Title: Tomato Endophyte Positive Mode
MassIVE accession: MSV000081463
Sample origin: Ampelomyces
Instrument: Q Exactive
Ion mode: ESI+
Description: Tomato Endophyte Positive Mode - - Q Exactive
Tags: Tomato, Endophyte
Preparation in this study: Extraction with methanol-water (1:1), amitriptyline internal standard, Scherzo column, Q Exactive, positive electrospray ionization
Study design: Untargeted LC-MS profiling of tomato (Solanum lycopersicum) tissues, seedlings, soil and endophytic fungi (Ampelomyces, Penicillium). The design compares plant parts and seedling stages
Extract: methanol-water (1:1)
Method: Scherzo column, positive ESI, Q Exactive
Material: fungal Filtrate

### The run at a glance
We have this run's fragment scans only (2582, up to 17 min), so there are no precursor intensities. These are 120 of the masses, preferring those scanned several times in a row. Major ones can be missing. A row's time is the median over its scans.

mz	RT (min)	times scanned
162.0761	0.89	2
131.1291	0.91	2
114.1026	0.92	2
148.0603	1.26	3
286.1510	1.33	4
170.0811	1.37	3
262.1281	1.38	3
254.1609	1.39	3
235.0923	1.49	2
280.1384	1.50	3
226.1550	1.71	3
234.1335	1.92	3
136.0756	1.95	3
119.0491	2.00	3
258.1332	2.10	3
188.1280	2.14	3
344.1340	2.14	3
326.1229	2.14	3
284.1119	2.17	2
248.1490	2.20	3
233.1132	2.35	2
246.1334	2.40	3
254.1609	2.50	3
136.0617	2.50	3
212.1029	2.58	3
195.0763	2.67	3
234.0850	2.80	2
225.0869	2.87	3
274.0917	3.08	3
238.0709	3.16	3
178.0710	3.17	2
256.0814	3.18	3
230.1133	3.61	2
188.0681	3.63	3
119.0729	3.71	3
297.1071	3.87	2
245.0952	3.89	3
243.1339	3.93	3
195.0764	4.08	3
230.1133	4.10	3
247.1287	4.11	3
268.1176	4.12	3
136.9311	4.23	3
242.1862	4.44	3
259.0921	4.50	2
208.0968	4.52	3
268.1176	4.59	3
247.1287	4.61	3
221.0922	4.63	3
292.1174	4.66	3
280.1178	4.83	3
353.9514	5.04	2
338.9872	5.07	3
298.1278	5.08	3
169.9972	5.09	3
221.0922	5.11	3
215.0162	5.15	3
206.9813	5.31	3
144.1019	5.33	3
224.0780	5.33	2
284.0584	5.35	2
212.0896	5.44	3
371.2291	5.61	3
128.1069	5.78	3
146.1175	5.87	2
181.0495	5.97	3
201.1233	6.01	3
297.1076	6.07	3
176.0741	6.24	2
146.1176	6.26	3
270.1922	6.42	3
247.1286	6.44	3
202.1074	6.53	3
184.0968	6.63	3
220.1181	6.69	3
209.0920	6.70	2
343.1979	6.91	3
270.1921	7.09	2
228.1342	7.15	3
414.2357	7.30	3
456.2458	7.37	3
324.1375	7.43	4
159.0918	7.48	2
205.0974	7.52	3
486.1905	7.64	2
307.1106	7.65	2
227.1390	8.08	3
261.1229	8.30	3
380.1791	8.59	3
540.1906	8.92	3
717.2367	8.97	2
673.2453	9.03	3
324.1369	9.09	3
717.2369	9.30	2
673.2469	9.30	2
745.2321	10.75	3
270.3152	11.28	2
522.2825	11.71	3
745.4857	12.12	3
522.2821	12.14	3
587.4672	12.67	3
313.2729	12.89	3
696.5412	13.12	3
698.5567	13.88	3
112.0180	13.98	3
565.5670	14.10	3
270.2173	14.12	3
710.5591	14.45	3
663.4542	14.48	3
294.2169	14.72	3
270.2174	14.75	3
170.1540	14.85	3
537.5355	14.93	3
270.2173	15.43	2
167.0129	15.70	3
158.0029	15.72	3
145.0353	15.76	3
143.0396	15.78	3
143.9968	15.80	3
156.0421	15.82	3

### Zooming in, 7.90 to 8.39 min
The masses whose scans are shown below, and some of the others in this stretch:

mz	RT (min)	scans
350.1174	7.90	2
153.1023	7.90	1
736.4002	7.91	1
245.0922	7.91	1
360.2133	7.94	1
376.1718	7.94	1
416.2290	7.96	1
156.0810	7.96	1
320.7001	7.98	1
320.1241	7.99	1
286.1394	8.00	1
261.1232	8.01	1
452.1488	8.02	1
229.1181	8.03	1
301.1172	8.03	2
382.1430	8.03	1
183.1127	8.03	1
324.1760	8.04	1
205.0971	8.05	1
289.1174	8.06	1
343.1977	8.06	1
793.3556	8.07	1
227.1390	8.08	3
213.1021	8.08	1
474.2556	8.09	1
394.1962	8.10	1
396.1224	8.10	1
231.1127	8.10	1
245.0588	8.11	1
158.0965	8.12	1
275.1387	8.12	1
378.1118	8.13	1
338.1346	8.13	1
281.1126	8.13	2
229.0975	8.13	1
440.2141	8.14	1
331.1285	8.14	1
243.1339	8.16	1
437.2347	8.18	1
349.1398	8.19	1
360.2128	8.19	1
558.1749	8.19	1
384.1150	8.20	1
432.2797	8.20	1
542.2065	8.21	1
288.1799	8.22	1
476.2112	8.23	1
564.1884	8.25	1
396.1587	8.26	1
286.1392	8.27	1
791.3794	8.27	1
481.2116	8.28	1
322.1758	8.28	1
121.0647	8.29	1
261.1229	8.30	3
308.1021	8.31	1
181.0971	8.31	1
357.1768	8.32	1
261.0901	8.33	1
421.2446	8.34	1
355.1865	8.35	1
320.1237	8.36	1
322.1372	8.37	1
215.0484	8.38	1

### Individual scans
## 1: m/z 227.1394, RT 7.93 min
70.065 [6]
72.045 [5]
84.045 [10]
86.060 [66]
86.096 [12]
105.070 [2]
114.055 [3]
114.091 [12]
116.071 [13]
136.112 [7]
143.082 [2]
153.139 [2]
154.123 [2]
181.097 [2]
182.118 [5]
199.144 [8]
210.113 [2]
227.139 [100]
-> C11H18N2O3, [M+H]+: cyclo(L-Leu-L-4-Hyp) or an isomer (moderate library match). CC(C)CC1NC(=O)C2CC(O)CN2C1=O. Class: Organic acids and derivatives > Carboxylic acids and derivatives.
Annotated peaks:
  70.065 C4H8N+
  72.045 C3H6NO+
  86.060 C4H8NO+
  86.096 C5H12N+
  114.055 C5H8NO2+
  114.091 C6H12NO+
  136.112 C9H14N+ (C2H5NO3 lost)
  143.082 C6H11N2O2+ (C5H8O lost)
  153.139 C9H17N2+ (C2H2O3 lost)
  154.123 C9H16NO+ (C2H3NO2 lost)
  182.118 C10H16NO2+ (CH3NO lost)
  199.144 C10H19N2O2+ (CO lost)
  210.113 C11H16NO3+ (NH3 lost)
  227.139 C11H19N2O3+ precursor

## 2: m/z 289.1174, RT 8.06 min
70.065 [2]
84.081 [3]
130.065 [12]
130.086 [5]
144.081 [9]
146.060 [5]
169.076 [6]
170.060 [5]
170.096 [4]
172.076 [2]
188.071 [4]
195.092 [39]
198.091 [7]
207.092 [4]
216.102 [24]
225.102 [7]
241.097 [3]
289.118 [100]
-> Likely formula C15H16N2O4 ([M+H]+, ion C15H17N2O4+).
Structure candidates for C15H16N2O4 [M+H]+, most likely first:
  Apaziquone, Cn1c(C=CCO)c(CO)c2c1C(=O)C=C(N1CC1)C2=O 0.24
  other 0.76
Annotated peaks:
  70.065 C4H8N+
  84.081 C5H10N+
  130.065 C9H8N+
  130.086 C6H12NO2+
  144.081 C10H10N+
  146.060 C9H8NO+
  169.076 C11H9N2+
  170.060 C11H8NO+
  170.096 C12H12N+
  172.076 C11H10NO+
  188.071 C11H10NO2+
  195.092 C13H11N2+ (C2H6O4 lost)
  198.091 C13H12NO+ (C2H5NO3 lost)
  207.092 C14H11N2+
  216.102 C13H14NO2+ (C2H3NO2 lost)
  225.102 C14H13N2O+ (CH2O2 + H2O lost)
  241.097 C14H13N2O2+ (CH4O2 lost)
  289.118 C15H17N2O4+ precursor

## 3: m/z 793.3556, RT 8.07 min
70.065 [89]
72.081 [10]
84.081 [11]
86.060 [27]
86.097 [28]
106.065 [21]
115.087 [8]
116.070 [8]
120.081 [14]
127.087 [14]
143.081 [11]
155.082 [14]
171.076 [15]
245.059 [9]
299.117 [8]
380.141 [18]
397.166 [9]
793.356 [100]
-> By mass alone: 171.076 C7H11N2O3+, 155.082 C7H11N2O2+, 143.081 C6H11N2O2+, 127.087 C6H11N2O+, 120.081 C8H10N+, 116.070 C5H10NO2+, 115.087 C5H11N2O+, 106.065 C7H8N+, 86.097 C5H12N+, 86.060 C4H8NO+, 84.081 C5H10N+, 72.081 C4H10N+, 70.065 C4H8N+. Often a marker: 120.081 (phenylalanine immonium), 86.097 (leucine or isoleucine immonium), 70.065 (proline immonium); isomers are possible. No confident formula. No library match.

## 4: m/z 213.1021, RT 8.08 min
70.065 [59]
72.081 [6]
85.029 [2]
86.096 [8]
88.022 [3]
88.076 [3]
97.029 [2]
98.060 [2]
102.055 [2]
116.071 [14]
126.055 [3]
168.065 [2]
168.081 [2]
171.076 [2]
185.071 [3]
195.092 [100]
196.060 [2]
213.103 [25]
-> Likely formula C13H12N2O ([M+H]+, ion C13H13N2O+).
Structure candidates for C13H12N2O [M+H]+, most likely first:
  Cordysinin C, CC(O)c1nccc2c1[nH]c1ccccc12 0.16
  2-(9H-beta-Carbolin-1-yl)ethanol, OCCc1nccc2c1[nH]c1ccccc12 0.05
  1-(9H-pyrido[3,4-b]indol-3-yl)ethanol, CC(O)c1cc2c(cn1)[nH]c1ccccc12 0.03
  other 0.76
Annotated peaks:
  70.065 C4H8N+
  195.092 C13H11N2+ (H2O lost)
  213.103 C13H13N2O+ precursor

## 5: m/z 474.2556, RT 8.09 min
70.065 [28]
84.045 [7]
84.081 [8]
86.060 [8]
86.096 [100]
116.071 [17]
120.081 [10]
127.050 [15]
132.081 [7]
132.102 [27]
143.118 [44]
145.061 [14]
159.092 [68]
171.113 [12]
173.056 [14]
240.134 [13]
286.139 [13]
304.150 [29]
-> Likely formula C20H35N5O8 ([M+H]+, ion C20H36N5O8+).
Annotated peaks:
  70.065 C4H8N+
  84.045 C4H6NO+
  84.081 C5H10N+
  86.060 C4H8NO+
  86.096 C5H12N+
  116.071 C5H10NO2+
  120.081 C8H10N+
  127.050 C5H7N2O2+
  132.081 C9H10N+
  132.102 C6H14NO2+
  143.118 C7H15N2O+
  145.061 C5H9N2O3+
  159.092 C10H11N2+
  171.113 C8H15N2O2+
  173.056 C6H9N2O4+
  240.134 C11H18N3O3+
  286.139 C12H20N3O5+
  304.150 C12H22N3O6+

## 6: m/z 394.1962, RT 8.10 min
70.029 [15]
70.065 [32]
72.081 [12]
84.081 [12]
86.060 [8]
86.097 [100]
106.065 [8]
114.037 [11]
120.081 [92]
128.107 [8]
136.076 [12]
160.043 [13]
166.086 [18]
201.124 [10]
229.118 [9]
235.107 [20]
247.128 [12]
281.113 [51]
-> [M+H]+ of C19H27N3O6; a weak lead is Leu-Asp-Phe, CC(C)CC(N)C(=O)NC(CC(=O)O)C(=O)NC(Cc1ccccc1)C(=O)O or something close to it.
Annotated peaks:
  70.029 C3H4NO+
  70.065 C4H8N+
  72.081 C4H10N+
  84.081 C5H10N+
  86.060 C4H8NO+
  86.097 C5H12N+
  106.065 C7H8N+
  120.081 C8H10N+
  128.107 C7H14NO+
  136.076 C8H10NO+
  166.086 C9H12NO2+
  201.124 C9H17N2O3+
  229.118 C10H17N2O4+
  235.107 C12H15N2O3+
  247.128 C10H19N2O5+
  281.113 C13H17N2O5+

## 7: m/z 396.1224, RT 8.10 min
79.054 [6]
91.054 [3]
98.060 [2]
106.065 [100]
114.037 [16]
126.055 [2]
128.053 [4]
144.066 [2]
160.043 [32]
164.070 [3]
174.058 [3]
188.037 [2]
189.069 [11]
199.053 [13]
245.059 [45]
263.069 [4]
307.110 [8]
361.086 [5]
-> Likely formula C17H21N3O6S ([M+H]+, ion C17H22N3O6S+). Likely class: Carboxylic acids and derivatives.
Structure candidates for C17H21N3O6S [M+H]+, most likely first:
  CC1(C)SC(C(NC(=O)C(N)c2ccccc2)C(=O)O)N(C=O)C1C(=O)O 0.18
  CC1(C)SC(C(NC(=O)C(NC=O)c2ccccc2)C(=O)O)NC1C(=O)O (in silico) 0.06
  other 0.76
Annotated peaks:
  79.054 C6H7+
  106.065 C7H8N+
  114.037 C5H8NS+
  160.043 C6H10NO2S+
  245.059 C9H13N2O4S+
  263.069 C9H15N2O5S+
  307.110 C15H19N2O3S+ (C2H3NO3 lost)
  361.086 C17H17N2O5S+ (H2O + NH3 lost)

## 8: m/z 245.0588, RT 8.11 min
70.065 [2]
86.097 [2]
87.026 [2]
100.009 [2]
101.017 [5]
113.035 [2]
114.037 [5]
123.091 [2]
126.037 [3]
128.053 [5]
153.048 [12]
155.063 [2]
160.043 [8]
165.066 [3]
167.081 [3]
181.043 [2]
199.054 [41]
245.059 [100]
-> Composition C9H13N2O4S+; not identified further. Likely class: Carboxylic acids and derivatives.
Annotated peaks:
  70.065 C4H8N+
  87.026 C4H7S+
  101.017 C3H5N2S+
  114.037 C5H8NS+
  123.091 C7H11N2+
  126.037 C6H8NS+
  128.053 C6H10NS+
  153.048 C7H9N2S+ (C2H4O4 lost)
  155.063 C7H11N2S+ (C2H2O4 lost)
  160.043 C6H10NO2S+ (C3H3NO2 lost)
  165.066 C8H9N2O2+ (CH4O2S lost)
  167.081 C8H11N2O2+ (CH2O2S lost)
  181.043 C8H9N2OS+ (CH2O2 + H2O lost)
  199.054 C8H11N2O2S+ (CH2O2 lost)
  245.059 C9H13N2O4S+ precursor

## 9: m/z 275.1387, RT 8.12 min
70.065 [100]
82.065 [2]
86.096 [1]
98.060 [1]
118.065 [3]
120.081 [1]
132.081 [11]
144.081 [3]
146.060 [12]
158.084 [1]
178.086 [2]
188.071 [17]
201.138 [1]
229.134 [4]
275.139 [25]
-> Likely formula C15H18N2O3 ([M+H]+, ion C15H19N2O3+).
Annotated peaks:
  70.065 C4H8N+
  132.081 C9H10N+
  146.060 C9H8NO+
  188.071 C11H10NO2+ (C4H9NO lost)
  275.139 C15H19N2O3+ precursor

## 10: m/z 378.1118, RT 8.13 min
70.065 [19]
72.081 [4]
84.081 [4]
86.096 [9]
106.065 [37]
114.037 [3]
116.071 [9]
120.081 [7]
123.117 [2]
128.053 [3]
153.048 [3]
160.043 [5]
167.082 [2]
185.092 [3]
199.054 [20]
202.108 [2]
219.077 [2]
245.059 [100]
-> Composition C17H20N3O5S+; not identified further. This ion alone may not settle the call.
Annotated peaks:
  70.065 C4H8N+
  72.081 C4H10N+
  84.081 C5H10N+
  86.096 C5H12N+
  106.065 C7H8N+
  116.071 C5H10NO2+
  120.081 C8H10N+
  160.043 C6H10NO2S+
  245.059 C9H13N2O4S+

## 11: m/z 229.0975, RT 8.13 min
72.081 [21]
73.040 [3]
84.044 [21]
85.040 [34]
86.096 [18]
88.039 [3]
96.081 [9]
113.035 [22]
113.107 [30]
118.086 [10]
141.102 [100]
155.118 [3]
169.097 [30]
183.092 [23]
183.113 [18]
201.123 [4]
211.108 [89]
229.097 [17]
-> Ion formula probably C13H13N2O2+. The call may need more than this one scan.

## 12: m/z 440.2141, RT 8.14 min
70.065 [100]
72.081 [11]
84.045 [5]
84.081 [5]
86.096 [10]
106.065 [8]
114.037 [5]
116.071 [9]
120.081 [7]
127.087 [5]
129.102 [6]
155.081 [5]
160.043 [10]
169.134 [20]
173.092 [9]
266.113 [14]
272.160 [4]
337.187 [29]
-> Likely formula C19H29N5O7 ([M+H]+, ion C19H30N5O7+). Likely class: Polypeptides. This scan alone may not settle the call.
Structure candidates for C19H29N5O7 [M+H]+, most likely first:
  CC(C)C(NC(=O)C1CCCN1C(=O)CNC(=O)C1CCC(=O)N1)C(=O)NCC(=O)O (in silico) 0.18
  other 0.82
Annotated peaks:
  70.065 C4H8N+
  72.081 C4H10N+
  84.045 C4H6NO+
  84.081 C5H10N+
  86.096 C5H12N+
  106.065 C7H8N+
  116.071 C5H10NO2+
  120.081 C8H10N+
  127.087 C6H11N2O+
  129.102 C6H13N2O+
  155.081 C7H11N2O2+
  169.134 C9H17N2O+
  173.092 C7H13N2O3+
  266.113 C12H16N3O4+
  337.187 C16H25N4O4+

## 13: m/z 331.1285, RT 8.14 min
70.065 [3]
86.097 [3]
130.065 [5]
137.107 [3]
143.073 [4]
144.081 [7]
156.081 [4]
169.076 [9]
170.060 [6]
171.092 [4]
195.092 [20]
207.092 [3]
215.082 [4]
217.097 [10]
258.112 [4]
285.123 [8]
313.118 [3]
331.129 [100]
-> Composition C17H19N2O5+; not identified further.
Annotated peaks:
  70.065 C4H8N+
  86.097 C5H12N+
  130.065 C9H8N+
  137.107 C8H13N2+
  143.073 C10H9N+•
  144.081 C10H10N+
  156.081 C11H10N+
  169.076 C11H9N2+
  170.060 C11H8NO+
  171.092 C11H11N2+
  195.092 C13H11N2+
  207.092 C14H11N2+
  215.082 C12H11N2O2+
  217.097 C12H13N2O2+
  258.112 C15H16NO3+ (C2H3NO2 lost)
  285.123 C16H17N2O3+ (CH2O2 lost)
  313.118 C17H17N2O4+ (H2O lost)
  331.129 C17H19N2O5+ precursor

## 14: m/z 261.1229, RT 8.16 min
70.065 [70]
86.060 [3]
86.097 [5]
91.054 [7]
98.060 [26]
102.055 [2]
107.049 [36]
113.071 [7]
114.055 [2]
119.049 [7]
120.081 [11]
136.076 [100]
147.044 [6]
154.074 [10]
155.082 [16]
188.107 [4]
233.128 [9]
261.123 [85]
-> Putatively cyclo(tyrosyl-prolyl) (C14H16N2O3, [M+H]+): O=C1C(Cc2ccc(O)cc2)N=C(O)C2CCCN12. Class: Organic acids and derivatives / Carboxylic acids and derivatives.
Annotated peaks:
  70.065 C4H8N+ pyrrolinium (proline/pyrrolidine immonium)
  98.060 C5H8NO+
  107.049 C7H7O+ hydroxybenzyl
  113.071 C5H9N2O+
  119.049 C8H7O+
  136.076 C8H10NO+ tyrosine immonium
  147.044 C9H7O2+
  155.082 C7H11N2O2+
  188.107 C12H14NO+ (C2H3NO2 lost)
  233.128 C13H17N2O2+ (CO lost)
  261.123 C14H17N2O3+ precursor

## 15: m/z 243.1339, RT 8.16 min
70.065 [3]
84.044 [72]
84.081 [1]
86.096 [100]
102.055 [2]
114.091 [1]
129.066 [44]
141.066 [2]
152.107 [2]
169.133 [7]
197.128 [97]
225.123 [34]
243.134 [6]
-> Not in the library, but it fragments like Pyroglutamylvaline (CC(C)C(NC(=O)C1CCC(=O)N1)C(=O)O) offset by +14.0157 = +CH2. Ion C11H19N2O4+, neutral C11H18N2O4. The formula is firmer than the structure.
Annotated peaks:
  70.065 C4H8N+
  84.044 C4H6NO+
  84.081 C5H10N+
  86.096 C5H12N+
  114.091 C6H12NO+
  129.066 C5H9N2O2+
  152.107 C9H14NO+ (C2H5NO3 lost)
  169.133 C9H17N2O+ (C2H2O3 lost)
  197.128 C10H17N2O2+ (CH2O2 lost)
  225.123 C11H17N2O3+ (H2O lost)
  243.134 C11H19N2O4+ precursor

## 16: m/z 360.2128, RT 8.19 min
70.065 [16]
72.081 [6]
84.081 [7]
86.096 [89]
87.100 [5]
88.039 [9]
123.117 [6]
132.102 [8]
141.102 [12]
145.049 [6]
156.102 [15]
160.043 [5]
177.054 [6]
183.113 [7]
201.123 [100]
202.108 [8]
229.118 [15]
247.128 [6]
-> Likely formula C16H29N3O6 ([M+H]+, ion C16H30N3O6+). Likely class: Polypeptides.
Structure candidates for C16H29N3O6 [M+H]+, most likely first:
  Asp-Ile-Ile, CCC(C)C(NC(=O)C(NC(=O)C(N)CC(=O)O)C(C)CC)C(=O)O 0.11
  Asp-Leu-Ile, CCC(C)C(NC(=O)C(CC(C)C)NC(=O)C(N)CC(=O)O)C(=O)O 0.08
  Asp-Leu-Leu, CC(C)CC(NC(=O)C(CC(C)C)NC(=O)C(N)CC(=O)O)C(=O)O 0.07
  Asp-Ile-Leu, CCC(C)C(NC(=O)C(N)CC(=O)O)C(=O)NC(CC(C)C)C(=O)O 0.07
  other 0.67
Annotated peaks:
  70.065 C4H8N+
  72.081 C4H10N+
  84.081 C5H10N+
  86.096 C5H12N+
  88.039 C3H6NO2+
  123.117 C9H15+
  132.102 C6H14NO2+
  141.102 C7H13N2O+
  145.049 C6H9O4+
  156.102 C8H14NO2+
  177.054 C10H9O3+
  183.113 C9H15N2O2+
  201.123 C9H17N2O3+
  202.108 C9H16NO4+
  229.118 C10H17N2O4+

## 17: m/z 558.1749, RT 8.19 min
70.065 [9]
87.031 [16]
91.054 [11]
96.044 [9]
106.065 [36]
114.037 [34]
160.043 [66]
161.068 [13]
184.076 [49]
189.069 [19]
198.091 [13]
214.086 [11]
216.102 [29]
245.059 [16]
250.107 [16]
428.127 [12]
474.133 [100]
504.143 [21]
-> Neutral losses: 3 H2O to 504.143. By mass alone: 106.065 C7H8N+, 96.044 C5H6NO+, 91.054 C7H7+, 70.065 C4H8N+. Tentative formulas, best first: C23H32N3O11S+ 0.31. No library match.

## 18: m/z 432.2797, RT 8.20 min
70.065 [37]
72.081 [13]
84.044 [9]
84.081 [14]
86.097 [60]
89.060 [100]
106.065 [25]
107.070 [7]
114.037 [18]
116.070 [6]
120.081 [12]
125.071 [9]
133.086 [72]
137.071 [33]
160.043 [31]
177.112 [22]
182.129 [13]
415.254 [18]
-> Composition C18H42NO10+; not identified further. Likely class: Organooxygen compounds.
Annotated peaks:
  89.060 C4H9O2+
  133.086 C6H13O3+
  177.112 C8H17O4+
  415.254 C18H39O10+ (NH3 lost)

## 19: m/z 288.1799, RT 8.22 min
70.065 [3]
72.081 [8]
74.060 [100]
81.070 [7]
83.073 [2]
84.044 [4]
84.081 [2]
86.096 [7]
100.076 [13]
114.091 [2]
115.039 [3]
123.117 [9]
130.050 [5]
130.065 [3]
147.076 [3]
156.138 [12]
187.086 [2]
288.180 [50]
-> Likely formula C14H25NO5 ([M+H]+, ion C14H26NO5+).
Structure candidates for C14H25NO5 [M+H]+, most likely first:
  COC(=O)CCC(=O)OC1CC(C)(C)N(O)C(C)(C)C1 0.16
  CC1(C)CC(OC(=O)CCCC(=O)O)CC(C)(C)N1O (in silico) 0.11
  CC(CC(=O)O)C(=O)OC1CC(C)(C)N(O)C(C)(C)C1 0.04
  other 0.69
Annotated peaks:
  72.081 C4H10N+
  74.060 C3H8NO+
  81.070 C6H9+
  86.096 C5H12N+
  100.076 C5H10NO+
  123.117 C9H15+
  130.050 C5H8NO3+
  156.138 C9H18NO+
  288.180 C14H26NO5+ precursor

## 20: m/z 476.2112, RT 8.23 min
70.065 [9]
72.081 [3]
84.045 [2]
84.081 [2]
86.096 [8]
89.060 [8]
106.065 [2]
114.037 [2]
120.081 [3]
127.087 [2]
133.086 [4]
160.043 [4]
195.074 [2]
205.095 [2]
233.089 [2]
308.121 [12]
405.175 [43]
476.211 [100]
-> Ion formula probably C20H31N5NaO7+. The call may need more than this one scan.
Annotated peaks:
  70.065 C4H8N+
  72.081 C4H10N+
  84.081 C5H10N+
  86.096 C5H12N+
  89.060 C4H9O2+
  106.065 C7H8N+
  120.081 C8H10N+
  127.087 C6H11N2O+
  133.086 C6H13O3+
  195.074 C7H12N2NaO3+
  205.095 C9H14N2NaO2+
  233.089 C10H14N2NaO3+
  405.175 C17H26N4NaO6+ (C3H5NO lost)
  476.211 C20H31N5NaO7+ precursor

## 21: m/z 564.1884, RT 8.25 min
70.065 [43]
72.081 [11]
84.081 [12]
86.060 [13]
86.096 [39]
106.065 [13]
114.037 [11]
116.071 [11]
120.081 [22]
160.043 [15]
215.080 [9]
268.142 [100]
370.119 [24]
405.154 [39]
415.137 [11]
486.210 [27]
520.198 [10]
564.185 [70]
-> By mass alone: 120.081 C8H10N+, 116.071 C5H10NO2+, 106.065 C7H8N+, 86.096 C5H12N+, 86.060 C4H8NO+, 84.081 C5H10N+, 72.081 C4H10N+, 70.065 C4H8N+. Often a marker: 120.081 (phenylalanine immonium), 86.096 (leucine or isoleucine immonium), 70.065 (proline immonium); isomers are possible. No confident formula. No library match.

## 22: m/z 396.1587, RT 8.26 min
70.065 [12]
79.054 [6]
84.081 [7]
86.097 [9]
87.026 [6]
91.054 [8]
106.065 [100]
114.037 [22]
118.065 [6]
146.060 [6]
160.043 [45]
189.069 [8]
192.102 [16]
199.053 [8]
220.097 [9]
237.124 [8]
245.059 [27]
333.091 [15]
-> Likely formula C18H25N3O5S ([M+H]+, ion C18H26N3O5S+). Likely class: Carboxylic acids and derivatives.
Structure candidates for C18H25N3O5S [M+H]+, most likely first:
  CCOC(=O)C(NC(=O)C(N)c1ccccc1)C1NC(C(=O)O)C(C)(C)S1 (in silico) 0.22
  other 0.78
Annotated peaks:
  70.065 C4H8N+
  79.054 C6H7+
  84.081 C5H10N+
  86.097 C5H12N+
  87.026 C4H7S+
  91.054 C7H7+
  106.065 C7H8N+
  114.037 C5H8NS+
  118.065 C8H8N+
  146.060 C9H8NO+
  160.043 C6H10NO2S+
  192.102 C11H14NO2+
  220.097 C12H14NO3+
  237.124 C12H17N2O3+
  245.059 C9H13N2O4S+
  333.091 C16H17N2O4S+

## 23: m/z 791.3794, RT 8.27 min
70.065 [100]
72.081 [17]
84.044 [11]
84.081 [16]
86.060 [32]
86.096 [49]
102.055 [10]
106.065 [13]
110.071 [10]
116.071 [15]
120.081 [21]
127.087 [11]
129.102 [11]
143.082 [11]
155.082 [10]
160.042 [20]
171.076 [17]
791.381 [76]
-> By mass alone: 171.076 C7H11N2O3+, 155.082 C7H11N2O2+, 143.082 C6H11N2O2+, 129.102 C6H13N2O+, 127.087 C6H11N2O+, 120.081 C8H10N+, 116.071 C5H10NO2+, 110.071 C5H8N3+, 106.065 C7H8N+, 102.055 C4H8NO2+, 86.096 C5H12N+, 86.060 C4H8NO+, 84.081 C5H10N+, 84.044 C4H6NO+, 72.081 C4H10N+, 70.065 C4H8N+. Often a marker: 120.081 (phenylalanine immonium), 86.096 (leucine or isoleucine immonium), 84.081 (lysine or pipecolate immonium); isomers are possible. No confident formula. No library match.

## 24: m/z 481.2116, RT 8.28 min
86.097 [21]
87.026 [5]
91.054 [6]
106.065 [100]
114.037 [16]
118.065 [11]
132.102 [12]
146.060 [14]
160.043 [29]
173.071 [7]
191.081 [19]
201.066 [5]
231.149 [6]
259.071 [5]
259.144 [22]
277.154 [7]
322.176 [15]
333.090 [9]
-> Likely formula C22H32N4O6S ([M+H]+, ion C22H33N4O6S+).
Structure candidates, most likely first:
  CC(C)CC(NC(=O)C(NC(=O)C(N)c1ccccc1)C1NC(C(=O)O)C(C)(C)S1)C(=O)O as [M+H]+ (in silico) 0.14
  Pivampicillin, CC(C)(C)C(=O)OCOC(=O)C1N2C(=O)C(NC(=O)C(N)c3ccccc3)C2SC1(C)C as [M+NH4]+ 0.05
  other 0.81
Annotated peaks:
  86.097 C5H12N+
  87.026 C4H7S+
  91.054 C7H7+
  106.065 C7H8N+
  114.037 C5H8NS+
  118.065 C8H8N+
  132.102 C6H14NO2+
  146.060 C9H8NO+
  160.043 C6H10NO2S+
  173.071 C10H9N2O+
  191.081 C10H11N2O2+
  231.149 C14H19N2O+
  259.144 C15H19N2O2+
  277.154 C15H21N2O3+
  322.176 C16H24N3O4+
  333.090 C16H17N2O4S+

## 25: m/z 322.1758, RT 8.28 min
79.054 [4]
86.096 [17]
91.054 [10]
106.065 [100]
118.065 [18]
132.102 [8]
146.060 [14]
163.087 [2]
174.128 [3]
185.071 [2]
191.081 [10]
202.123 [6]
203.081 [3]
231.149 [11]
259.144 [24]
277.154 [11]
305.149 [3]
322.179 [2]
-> Likely formula C16H23N3O4 ([M+H]+, ion C16H24N3O4+).
Structure candidates for C16H23N3O4 [M+H]+, most likely first:
  CC(C)CC(NC(=O)CNC(=O)C(N)c1ccccc1)C(=O)O (in silico) 0.21
  other 0.79
Annotated peaks:
  79.054 C6H7+
  86.096 C5H12N+
  91.054 C7H7+
  106.065 C7H8N+
  118.065 C8H8N+
  132.102 C6H14NO2+
  146.060 C9H8NO+
  191.081 C10H11N2O2+
  202.123 C13H16NO+
  231.149 C14H19N2O+ (C2H5NO3 lost)
  259.144 C15H19N2O2+ (CH5NO2 lost)
  277.154 C15H21N2O3+ (CH3NO lost)
  322.179 C16H24N3O4+ precursor

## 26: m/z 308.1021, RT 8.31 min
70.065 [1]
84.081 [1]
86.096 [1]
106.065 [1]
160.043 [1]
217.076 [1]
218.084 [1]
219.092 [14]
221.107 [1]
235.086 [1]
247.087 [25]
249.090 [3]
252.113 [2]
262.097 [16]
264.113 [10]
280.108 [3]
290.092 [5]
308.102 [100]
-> Likely formula C17H13N3O3 ([M+H]+, ion C17H14N3O3+).
Annotated peaks:
  106.065 C7H8N+
  217.076 C15H9N2+ (C2H5NO3 lost)
  219.092 C15H11N2+ (C2H3NO3 lost)
  235.086 C15H11N2O+ (C2H3NO2 lost)
  247.087 C16H11N2O+ (CH3NO2 lost)
  252.113 C15H14N3O+ (C2O2 lost)
  262.097 C16H12N3O+ (CH2O2 lost)
  264.113 C16H14N3O+ (CO2 lost)
  280.108 C16H14N3O2+ (CO lost)
  290.092 C17H12N3O2+ (H2O lost)
  308.102 C17H14N3O3+ precursor

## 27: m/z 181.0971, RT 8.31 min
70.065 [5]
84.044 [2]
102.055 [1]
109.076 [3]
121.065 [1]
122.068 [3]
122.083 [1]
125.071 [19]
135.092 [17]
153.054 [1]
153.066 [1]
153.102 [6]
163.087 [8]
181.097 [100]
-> Composition C9H13N2O2+; not identified further.
Annotated peaks:
  70.065 C4H8N+
  84.044 C4H6NO+ (C5H7NO lost)
  109.076 C6H9N2+ (C3H4O2 lost)
  121.065 C8H9O+ (CH4N2O lost)
  125.071 C6H9N2O+ (C3H4O lost)
  135.092 C8H11N2+ (CH2O2 lost)
  153.102 C8H13N2O+ (CO lost)
  163.087 C9H11N2O+ (H2O lost)
  181.097 C9H13N2O2+ precursor

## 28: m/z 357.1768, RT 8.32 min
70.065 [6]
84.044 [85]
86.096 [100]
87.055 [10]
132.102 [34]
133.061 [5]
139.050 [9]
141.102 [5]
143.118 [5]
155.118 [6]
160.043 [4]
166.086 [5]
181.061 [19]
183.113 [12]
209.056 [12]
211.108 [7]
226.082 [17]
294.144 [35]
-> Likely formula C15H24N4O6 ([M+H]+, ion C15H25N4O6+).
Annotated peaks:
  70.065 C4H8N+
  84.044 C4H6NO+
  86.096 C5H12N+
  87.055 C3H7N2O+
  132.102 C6H14NO2+
  133.061 C4H9N2O3+
  139.050 C6H7N2O2+
  141.102 C7H13N2O+
  143.118 C7H15N2O+
  155.118 C8H15N2O+
  166.086 C9H12NO2+
  181.061 C8H9N2O3+
  183.113 C9H15N2O2+
  209.056 C9H9N2O4+
  211.108 C10H15N2O3+
  226.082 C9H12N3O4+
  294.144 C14H20N3O4+ (CH5NO2 lost)

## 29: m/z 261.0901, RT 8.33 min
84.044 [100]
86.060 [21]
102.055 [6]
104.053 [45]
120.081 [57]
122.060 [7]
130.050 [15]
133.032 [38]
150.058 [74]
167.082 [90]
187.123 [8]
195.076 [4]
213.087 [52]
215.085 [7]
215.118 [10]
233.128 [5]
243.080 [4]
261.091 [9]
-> Tentative: PyroGlu-Met (C10H16N2O4S, [M+H]+), CSCCC(NC(=O)C1CCC(=O)N1)C(=O)O, or a close isomer. (Carboxylic acids and derivatives).
Annotated peaks:
  84.044 C4H6NO+
  102.055 C4H8NO2+
  104.053 C4H10NS+
  120.081 C8H10N+
  122.060 C7H8NO+
  130.050 C5H8NO3+
  133.032 C5H9O2S+
  150.058 C5H12NO2S+
  167.082 C8H11N2O2+ (C2H6O2S lost)
  195.076 C9H11N2O3+
  213.087 C9H13N2O4+ (CH4S lost)
  215.085 C9H15N2O2S+ (CH2O2 lost)
  243.080 C10H15N2O3S+ (H2O lost)
  261.091 C10H17N2O4S+ precursor

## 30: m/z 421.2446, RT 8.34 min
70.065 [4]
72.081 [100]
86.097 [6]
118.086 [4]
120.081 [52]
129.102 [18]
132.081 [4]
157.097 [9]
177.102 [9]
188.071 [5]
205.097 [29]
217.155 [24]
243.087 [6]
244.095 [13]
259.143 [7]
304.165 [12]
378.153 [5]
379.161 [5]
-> Likely formula C21H32N4O5 ([M+H]+, ion C21H33N4O5+). Likely class: Polypeptides.
Structure candidates for C21H32N4O5 [M+H]+, most likely first:
  CC(C)C(NC(=O)C(NC(=O)CNC(=O)C(N)Cc1ccccc1)C(C)C)C(=O)O (in silico) 0.19
  other 0.81
Annotated peaks:
  70.065 C4H8N+
  72.081 C4H10N+
  86.097 C5H12N+
  118.086 C5H12NO2+
  120.081 C8H10N+
  129.102 C6H13N2O+
  157.097 C7H13N2O2+
  177.102 C10H13N2O+
  188.071 C11H10NO2+
  205.097 C11H13N2O2+
  217.155 C10H21N2O3+
  244.095 C12H12N4O2+•
  259.143 C15H19N2O2+
  304.165 C16H22N3O3+

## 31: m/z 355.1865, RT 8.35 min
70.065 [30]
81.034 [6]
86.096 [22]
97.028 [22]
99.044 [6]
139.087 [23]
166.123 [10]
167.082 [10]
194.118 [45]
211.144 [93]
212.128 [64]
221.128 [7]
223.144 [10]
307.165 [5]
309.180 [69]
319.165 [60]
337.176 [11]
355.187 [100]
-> Likely formula C17H26N2O6 ([M+H]+, ion C17H27N2O6+).
Structure candidates for C17H26N2O6 [M+H]+, most likely first:
  CC(C)CC1C(=O)N2CCCC2C2(O)OC(C(=O)O)(C(C)C)C(=O)N12 0.26
  other 0.74
Annotated peaks:
  70.065 C4H8N+
  81.034 C5H5O+
  86.096 C5H12N+
  97.028 C5H5O2+
  99.044 C5H7O2+
  139.087 C7H11N2O+
  166.123 C10H16NO+
  167.082 C8H11N2O2+
  194.118 C11H16NO2+
  211.144 C11H19N2O2+
  212.128 C11H18NO3+
  221.128 C12H17N2O2+
  223.144 C12H19N2O2+
  307.165 C16H23N2O4+ (CH4O2 lost)
  309.180 C16H25N2O4+ (CH2O2 lost)
  319.165 C17H23N2O4+ (2 H2O lost)
  337.176 C17H25N2O5+ (H2O lost)
  355.187 C17H27N2O6+ precursor

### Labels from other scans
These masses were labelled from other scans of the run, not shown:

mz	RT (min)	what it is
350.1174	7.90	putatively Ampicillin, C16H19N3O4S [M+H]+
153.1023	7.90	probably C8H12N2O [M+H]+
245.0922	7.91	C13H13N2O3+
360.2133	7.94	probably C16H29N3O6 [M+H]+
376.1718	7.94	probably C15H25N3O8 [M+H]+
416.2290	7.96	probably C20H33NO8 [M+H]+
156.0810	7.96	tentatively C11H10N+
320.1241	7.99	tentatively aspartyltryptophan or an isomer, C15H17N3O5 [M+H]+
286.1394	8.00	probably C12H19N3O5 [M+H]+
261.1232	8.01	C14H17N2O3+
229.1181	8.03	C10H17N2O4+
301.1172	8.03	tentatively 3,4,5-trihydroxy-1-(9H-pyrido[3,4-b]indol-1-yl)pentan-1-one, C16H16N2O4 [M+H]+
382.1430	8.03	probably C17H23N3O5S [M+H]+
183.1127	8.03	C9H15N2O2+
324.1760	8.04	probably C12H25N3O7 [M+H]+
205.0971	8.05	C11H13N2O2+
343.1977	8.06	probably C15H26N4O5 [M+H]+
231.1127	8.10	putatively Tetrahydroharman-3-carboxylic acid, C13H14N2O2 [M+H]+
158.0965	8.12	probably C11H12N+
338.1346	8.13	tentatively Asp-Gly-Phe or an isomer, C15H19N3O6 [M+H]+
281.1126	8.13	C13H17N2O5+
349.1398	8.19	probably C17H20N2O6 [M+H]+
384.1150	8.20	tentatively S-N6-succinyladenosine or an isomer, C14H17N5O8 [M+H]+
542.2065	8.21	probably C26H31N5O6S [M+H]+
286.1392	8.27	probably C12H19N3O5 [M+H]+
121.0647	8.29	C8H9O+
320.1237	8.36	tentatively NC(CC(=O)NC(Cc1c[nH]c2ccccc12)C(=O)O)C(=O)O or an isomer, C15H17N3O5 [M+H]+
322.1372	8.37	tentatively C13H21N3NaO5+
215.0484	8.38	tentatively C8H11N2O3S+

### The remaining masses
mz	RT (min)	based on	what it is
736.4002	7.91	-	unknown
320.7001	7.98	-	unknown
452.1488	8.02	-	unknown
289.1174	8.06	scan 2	probably C15H16N2O4 [M+H]+
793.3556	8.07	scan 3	unknown
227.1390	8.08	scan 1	tentatively cyclo(L-Leu-L-4-Hyp) or an isomer, C11H18N2O3 [M+H]+
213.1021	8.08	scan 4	probably C13H12N2O [M+H]+
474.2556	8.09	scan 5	probably C20H35N5O8 [M+H]+
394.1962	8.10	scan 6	tentatively Leu-Asp-Phe or an isomer, C19H27N3O6 [M+H]+
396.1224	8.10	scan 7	probably C17H21N3O6S [M+H]+
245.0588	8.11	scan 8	C9H13N2O4S+
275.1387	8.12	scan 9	probably C15H18N2O3 [M+H]+
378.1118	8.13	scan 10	probably C17H20N3O5S+
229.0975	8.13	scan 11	tentatively C13H13N2O2+
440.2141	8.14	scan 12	probably C19H29N5O7 [M+H]+
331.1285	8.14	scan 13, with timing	probably [M+H-H2O]+ of the molecule that gives 349.1398 (C17H20N2O6)
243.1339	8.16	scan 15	C11H19N2O4+
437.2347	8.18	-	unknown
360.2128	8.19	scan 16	probably C16H29N3O6 [M+H]+
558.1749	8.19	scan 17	unknown
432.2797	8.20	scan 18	C18H42NO10+
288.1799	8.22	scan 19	probably C14H25NO5 [M+H]+
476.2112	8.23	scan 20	tentatively C20H31N5NaO7+
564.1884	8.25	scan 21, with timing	probably [M+Na]+ of the molecule that gives 542.2065 (C26H31N5O6S)
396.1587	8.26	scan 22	probably C18H25N3O5S [M+H]+
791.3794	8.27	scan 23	unknown
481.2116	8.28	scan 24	probably C22H32N4O6S [M+H]+
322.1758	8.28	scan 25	probably C16H23N3O4 [M+H]+
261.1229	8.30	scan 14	putatively cyclo(tyrosyl-prolyl), C14H16N2O3 [M+H]+
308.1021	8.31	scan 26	probably C17H13N3O3 [M+H]+
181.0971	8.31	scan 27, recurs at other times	C9H13N2O2+ (perhaps background, or a peak's tail)
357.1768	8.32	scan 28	probably C15H24N4O6 [M+H]+
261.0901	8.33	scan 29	tentatively PyroGlu-Met or an isomer, C10H16N2O4S [M+H]+
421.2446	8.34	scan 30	probably C21H32N4O5 [M+H]+
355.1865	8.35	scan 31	probably C17H26N2O6 [M+H]+

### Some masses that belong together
- At 8.19 min, 2 masses probably come from one molecule, C17H20N2O6: 349.1398 [M+H]+ and 331.1285 [M+H-H2O]+.
- At 8.21 min, 2 masses probably come from one molecule, C26H31N5O6S: 542.2065 [M+H]+ and 564.1884 [M+Na]+.